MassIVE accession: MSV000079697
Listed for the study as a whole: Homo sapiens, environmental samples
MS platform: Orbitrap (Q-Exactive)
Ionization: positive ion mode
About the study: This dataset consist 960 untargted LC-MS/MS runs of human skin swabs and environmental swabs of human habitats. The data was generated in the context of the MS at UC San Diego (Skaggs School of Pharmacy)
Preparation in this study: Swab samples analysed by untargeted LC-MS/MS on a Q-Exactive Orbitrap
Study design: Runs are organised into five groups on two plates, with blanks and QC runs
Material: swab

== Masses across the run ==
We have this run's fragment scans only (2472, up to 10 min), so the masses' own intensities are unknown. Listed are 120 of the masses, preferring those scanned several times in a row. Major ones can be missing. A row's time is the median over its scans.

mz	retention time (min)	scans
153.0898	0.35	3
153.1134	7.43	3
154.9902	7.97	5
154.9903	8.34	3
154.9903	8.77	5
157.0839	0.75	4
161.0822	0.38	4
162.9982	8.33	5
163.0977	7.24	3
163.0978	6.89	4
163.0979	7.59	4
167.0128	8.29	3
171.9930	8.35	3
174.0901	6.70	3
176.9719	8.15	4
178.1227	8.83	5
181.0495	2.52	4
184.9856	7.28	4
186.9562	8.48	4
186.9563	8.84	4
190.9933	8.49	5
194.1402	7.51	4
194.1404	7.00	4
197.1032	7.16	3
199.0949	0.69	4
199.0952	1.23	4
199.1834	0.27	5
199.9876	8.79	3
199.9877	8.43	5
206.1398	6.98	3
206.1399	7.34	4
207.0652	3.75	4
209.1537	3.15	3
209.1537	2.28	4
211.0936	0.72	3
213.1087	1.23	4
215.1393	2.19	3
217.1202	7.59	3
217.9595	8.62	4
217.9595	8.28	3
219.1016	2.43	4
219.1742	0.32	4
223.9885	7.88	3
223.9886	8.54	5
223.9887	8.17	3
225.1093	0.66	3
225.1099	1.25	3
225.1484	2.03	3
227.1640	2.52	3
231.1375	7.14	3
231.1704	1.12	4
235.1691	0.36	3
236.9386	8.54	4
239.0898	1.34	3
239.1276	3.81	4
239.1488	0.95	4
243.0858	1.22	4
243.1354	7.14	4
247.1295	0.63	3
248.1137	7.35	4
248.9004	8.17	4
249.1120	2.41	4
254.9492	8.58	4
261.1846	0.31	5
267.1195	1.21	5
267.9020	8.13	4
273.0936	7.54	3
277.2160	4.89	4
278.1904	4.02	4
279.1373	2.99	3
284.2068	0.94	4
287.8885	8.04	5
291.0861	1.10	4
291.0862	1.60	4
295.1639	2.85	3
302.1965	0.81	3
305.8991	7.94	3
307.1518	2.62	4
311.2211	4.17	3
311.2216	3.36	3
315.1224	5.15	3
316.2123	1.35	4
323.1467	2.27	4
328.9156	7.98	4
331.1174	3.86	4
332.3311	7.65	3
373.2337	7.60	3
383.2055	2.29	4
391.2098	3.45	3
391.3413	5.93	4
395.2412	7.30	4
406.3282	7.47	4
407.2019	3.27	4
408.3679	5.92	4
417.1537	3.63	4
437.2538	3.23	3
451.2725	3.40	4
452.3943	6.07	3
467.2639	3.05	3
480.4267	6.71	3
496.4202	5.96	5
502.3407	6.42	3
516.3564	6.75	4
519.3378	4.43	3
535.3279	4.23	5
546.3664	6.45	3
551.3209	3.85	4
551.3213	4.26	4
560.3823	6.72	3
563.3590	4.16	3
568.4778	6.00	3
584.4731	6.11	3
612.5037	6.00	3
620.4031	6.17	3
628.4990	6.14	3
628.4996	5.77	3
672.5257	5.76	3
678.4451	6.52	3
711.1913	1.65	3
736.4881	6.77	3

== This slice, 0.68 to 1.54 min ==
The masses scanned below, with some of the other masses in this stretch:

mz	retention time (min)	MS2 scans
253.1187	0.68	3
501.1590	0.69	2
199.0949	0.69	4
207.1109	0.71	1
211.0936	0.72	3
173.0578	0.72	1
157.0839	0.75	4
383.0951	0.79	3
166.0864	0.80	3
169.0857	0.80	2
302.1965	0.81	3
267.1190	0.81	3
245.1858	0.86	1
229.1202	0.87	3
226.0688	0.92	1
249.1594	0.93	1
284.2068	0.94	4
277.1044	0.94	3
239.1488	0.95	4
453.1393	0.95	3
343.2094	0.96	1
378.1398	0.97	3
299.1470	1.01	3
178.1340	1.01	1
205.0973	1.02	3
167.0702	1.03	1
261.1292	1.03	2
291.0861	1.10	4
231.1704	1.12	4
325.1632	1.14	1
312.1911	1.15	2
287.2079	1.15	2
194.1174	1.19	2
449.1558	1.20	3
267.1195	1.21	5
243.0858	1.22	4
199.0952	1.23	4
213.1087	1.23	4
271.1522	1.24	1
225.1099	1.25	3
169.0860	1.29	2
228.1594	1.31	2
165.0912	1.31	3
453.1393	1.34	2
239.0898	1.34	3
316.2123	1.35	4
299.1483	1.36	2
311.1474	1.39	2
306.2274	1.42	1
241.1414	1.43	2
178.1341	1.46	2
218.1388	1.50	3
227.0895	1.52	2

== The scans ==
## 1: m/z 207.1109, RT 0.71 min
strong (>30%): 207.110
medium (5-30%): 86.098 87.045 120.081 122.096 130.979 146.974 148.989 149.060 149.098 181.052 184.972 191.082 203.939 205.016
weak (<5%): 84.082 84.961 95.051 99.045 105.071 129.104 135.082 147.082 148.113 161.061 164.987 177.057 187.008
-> Ion formula probably C9H16N2NaO2+. Another ion of the same compound would help confirm this.

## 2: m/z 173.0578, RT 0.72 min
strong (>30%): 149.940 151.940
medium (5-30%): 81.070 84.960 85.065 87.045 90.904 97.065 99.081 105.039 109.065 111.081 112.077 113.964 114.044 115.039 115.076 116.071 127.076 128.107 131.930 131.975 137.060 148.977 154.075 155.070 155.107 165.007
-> Low-mass fragments fit 115.039 C5H7O3+, 109.065 C7H9O+, 97.065 C6H9O+, 87.045 C4H7O2+, 85.065 C5H9O+, 81.070 C6H9+.

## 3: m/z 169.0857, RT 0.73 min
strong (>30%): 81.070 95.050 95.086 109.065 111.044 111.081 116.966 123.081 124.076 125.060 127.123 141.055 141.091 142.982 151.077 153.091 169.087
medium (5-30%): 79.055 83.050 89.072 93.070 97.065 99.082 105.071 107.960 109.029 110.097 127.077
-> Neutral losses: CO to 141.091, C2H4 to 141.055, C2H4O2 to 109.065, C2H2O3 to 95.086. Low-mass fragments fit 125.060 C7H9O2+, 111.081 C7H11O+, 111.044 C6H7O2+, 109.065 C7H9O+, 109.029 C6H5O2+, 97.065 C6H9O+, 95.086 C7H11+, 95.050 C6H7O+, 93.070 C7H9+, 89.072 C3H9N2O+, 83.050 C5H7O+, 81.070 C6H9+, 79.055 C6H7+.

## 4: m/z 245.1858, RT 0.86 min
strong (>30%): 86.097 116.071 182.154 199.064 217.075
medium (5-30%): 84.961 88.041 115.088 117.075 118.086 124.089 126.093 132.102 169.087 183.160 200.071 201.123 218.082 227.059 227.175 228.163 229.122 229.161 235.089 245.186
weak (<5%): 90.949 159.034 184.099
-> C12H25N2O3+; most likely C12H24N2O3 as [M+H]+. No structure assigned.
Peak formulas, by exact mass:
m/z 245.186 precursor
m/z 227.175 C12H23N2O2+
m/z 201.123 C9H17N2O3+
m/z 182.154 C11H20NO+
m/z 132.102 C6H14NO2+
m/z 118.086 C5H12NO2+
m/z 116.071 C5H10NO2+
m/z 86.097 C5H12N+

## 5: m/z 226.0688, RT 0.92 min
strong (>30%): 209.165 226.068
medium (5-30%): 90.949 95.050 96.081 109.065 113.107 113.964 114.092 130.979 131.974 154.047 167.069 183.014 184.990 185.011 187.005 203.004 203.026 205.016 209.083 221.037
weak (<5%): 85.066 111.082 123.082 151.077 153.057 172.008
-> Ion formula probably C8H13NNaO5+. Another ion of the same compound would help confirm this.

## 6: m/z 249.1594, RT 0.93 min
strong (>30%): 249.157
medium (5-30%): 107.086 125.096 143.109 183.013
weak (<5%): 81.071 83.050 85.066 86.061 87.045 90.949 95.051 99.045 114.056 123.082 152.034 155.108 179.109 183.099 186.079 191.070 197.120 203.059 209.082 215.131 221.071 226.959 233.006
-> Low-mass fragments fit 107.086 C8H11+, 83.050 C5H7O+, 81.071 C6H9+.

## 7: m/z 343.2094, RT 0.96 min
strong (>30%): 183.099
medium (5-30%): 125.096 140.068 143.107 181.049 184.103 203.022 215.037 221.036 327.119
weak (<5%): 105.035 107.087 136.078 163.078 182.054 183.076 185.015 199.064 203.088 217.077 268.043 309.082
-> Ion formula probably C16H32NaO6+.
Peak formulas, by exact mass:
m/z 183.099 C8H16NaO3+
m/z 143.107 C8H15O2+

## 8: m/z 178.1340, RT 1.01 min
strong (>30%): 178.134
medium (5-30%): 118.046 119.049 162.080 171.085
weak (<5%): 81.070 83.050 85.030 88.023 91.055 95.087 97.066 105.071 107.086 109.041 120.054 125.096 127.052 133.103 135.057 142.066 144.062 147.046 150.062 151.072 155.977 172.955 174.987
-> Ion formula probably C10H16N3+. The call may need more than this one scan.

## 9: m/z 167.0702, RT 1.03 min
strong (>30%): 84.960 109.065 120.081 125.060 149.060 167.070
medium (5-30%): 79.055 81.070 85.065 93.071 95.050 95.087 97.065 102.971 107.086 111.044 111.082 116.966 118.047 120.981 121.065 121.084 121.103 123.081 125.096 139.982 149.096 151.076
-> Neutral losses: H2O to 149.060, C2H2O to 125.060, CH2O2 to 121.065, C3H2O3 to 81.070. Low-mass fragments fit 109.065 C7H9O+, 107.086 C8H11+, 97.065 C6H9O+, 95.050 C6H7O+, 85.065 C5H9O+, 81.070 C6H9+, 79.055 C6H7+.

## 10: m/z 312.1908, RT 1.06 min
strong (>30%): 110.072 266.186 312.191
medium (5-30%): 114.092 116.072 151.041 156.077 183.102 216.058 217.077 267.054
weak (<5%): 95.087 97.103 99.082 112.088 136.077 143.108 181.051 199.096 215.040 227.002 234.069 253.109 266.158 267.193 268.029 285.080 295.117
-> C15H26N3O4+; most likely C15H25N3O4 as [M+H]+. No structure assigned. Likely class: Carboxylic acids and derivatives.
Peak formulas, by exact mass:
m/z 312.191 precursor
m/z 266.186 C14H24N3O2+
m/z 199.096 C10H15O4+
m/z 183.102 C10H15O3+
m/z 156.077 C6H10N3O2+
m/z 136.077 C8H10NO+
m/z 114.092 C6H12NO+
m/z 112.088 C5H10N3+
m/z 110.072 C5H8N3+

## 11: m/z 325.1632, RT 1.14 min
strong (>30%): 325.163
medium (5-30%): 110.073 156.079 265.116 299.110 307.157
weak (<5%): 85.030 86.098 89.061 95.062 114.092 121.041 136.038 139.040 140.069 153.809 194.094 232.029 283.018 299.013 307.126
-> Low-mass fragments fit 114.092 C6H12NO+, 89.061 C4H9O2+. Possible markers: 89.061 (polyethylene glycol unit).

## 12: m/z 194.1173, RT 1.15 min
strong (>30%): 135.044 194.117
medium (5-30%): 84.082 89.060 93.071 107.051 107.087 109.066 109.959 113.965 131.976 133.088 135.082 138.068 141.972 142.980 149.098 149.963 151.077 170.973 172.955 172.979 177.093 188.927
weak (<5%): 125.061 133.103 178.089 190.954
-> Composition C11H16NO2+; not identified further.

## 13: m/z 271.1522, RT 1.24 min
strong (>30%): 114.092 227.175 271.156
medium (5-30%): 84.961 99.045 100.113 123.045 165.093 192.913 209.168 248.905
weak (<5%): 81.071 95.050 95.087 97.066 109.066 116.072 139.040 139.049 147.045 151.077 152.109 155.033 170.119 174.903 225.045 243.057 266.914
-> Low-mass fragments fit 114.092 C6H12NO+, 100.113 C6H14N+.

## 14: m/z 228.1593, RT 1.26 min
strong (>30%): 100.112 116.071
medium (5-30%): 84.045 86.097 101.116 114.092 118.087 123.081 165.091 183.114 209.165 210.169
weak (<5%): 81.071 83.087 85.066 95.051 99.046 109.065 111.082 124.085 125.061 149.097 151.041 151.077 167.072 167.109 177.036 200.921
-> C12H22NO3+; most likely C12H21NO3 as [M+H]+. No structure assigned.
Peak formulas, by exact mass:
m/z 165.091 C10H13O2+
m/z 118.087 C5H12NO2+
m/z 116.071 C5H10NO2+
m/z 114.092 C6H12NO+
m/z 109.065 C7H9O+
m/z 100.112 C6H14N+
m/z 86.097 C5H12N+
m/z 84.045 C4H6NO+

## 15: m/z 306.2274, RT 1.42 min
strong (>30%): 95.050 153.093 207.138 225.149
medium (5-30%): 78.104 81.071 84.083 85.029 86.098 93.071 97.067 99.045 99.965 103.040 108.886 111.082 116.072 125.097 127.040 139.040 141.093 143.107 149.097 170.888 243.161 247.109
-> Low-mass fragments fit 143.107 C8H15O2+, 116.072 C5H10NO2+, 85.029 C4H5O2+.

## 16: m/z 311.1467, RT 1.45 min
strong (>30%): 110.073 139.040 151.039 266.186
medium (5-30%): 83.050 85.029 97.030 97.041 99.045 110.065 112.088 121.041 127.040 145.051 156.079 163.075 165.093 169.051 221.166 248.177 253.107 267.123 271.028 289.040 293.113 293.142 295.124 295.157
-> Low-mass fragments fit 127.040 C6H7O3+, 99.045 C5H7O2+, 97.041 C4H5N2O+, 85.029 C4H5O2+.

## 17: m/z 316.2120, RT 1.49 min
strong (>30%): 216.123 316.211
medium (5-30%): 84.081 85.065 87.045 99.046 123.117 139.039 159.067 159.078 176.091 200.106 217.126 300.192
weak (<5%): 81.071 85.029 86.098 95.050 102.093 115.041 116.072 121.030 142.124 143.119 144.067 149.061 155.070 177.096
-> C16H30NO5+; most likely C16H29NO5 as [M+H]+. No structure assigned.
Peak formulas, by exact mass:
m/z 316.211 precursor
m/z 216.123 C10H18NO4+
m/z 176.091 C7H14NO4+
m/z 139.039 C7H7O3+
m/z 123.117 C9H15+
m/z 87.045 C4H7O2+
m/z 85.065 C5H9O+
m/z 84.081 C5H10N+
Chance of each structure for C16H29NO5 [M+H]+:
0.42 COC(=O)CCC(=O)OCCN1C(C)(C)CC(O)CC1(C)C
0.58 none of these

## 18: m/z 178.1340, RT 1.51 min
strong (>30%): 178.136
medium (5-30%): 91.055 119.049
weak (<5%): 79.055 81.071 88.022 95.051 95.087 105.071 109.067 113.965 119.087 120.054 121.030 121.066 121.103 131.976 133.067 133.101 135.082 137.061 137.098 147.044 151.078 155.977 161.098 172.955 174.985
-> Low-mass fragments fit 133.101 C10H13+, 91.055 C7H7+. Possible markers: 91.055 (benzyl or tropylium).

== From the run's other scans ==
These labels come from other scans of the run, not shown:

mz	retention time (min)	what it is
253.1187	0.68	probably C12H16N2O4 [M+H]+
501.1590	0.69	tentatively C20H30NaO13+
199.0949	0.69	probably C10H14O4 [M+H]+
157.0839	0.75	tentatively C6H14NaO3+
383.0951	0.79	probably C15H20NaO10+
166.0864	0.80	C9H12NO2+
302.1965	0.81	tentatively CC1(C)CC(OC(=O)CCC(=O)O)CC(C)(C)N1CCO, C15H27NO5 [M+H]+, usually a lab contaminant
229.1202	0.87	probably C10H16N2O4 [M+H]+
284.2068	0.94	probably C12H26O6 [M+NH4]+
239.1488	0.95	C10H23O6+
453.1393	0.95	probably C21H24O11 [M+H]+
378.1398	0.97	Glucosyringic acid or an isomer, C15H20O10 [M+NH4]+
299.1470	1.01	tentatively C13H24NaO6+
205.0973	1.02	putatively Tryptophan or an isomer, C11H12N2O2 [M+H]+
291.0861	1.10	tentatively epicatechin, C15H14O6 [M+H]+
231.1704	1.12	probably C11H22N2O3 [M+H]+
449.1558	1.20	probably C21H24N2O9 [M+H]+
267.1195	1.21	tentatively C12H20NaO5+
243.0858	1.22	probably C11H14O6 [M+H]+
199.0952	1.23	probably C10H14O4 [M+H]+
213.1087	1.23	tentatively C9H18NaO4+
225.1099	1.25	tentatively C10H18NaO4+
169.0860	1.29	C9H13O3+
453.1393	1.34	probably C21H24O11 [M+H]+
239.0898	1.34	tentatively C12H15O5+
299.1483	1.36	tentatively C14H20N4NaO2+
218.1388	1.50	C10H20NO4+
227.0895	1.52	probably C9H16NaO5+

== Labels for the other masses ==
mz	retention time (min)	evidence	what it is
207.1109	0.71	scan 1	tentatively C9H16N2NaO2+
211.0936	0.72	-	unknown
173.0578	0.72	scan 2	unknown
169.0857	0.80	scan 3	unknown
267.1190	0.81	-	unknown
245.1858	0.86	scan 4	probably C12H24N2O3 [M+H]+
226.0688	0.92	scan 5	tentatively C8H13NNaO5+
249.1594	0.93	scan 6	unknown
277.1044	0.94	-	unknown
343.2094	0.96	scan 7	tentatively C16H32NaO6+
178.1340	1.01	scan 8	tentatively C10H16N3+
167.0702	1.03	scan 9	unknown
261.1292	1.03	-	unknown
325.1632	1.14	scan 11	unknown
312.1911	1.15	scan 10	probably C15H25N3O4 [M+H]+
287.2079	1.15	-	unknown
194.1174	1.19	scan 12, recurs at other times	probably C11H16NO2+ (perhaps background, or a peak's tail)
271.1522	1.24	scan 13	unknown
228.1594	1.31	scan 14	probably C12H21NO3 [M+H]+
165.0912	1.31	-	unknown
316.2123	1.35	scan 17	probably C16H29NO5 [M+H]+
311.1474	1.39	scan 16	unknown
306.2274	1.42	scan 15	unknown
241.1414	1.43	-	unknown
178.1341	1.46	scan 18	unknown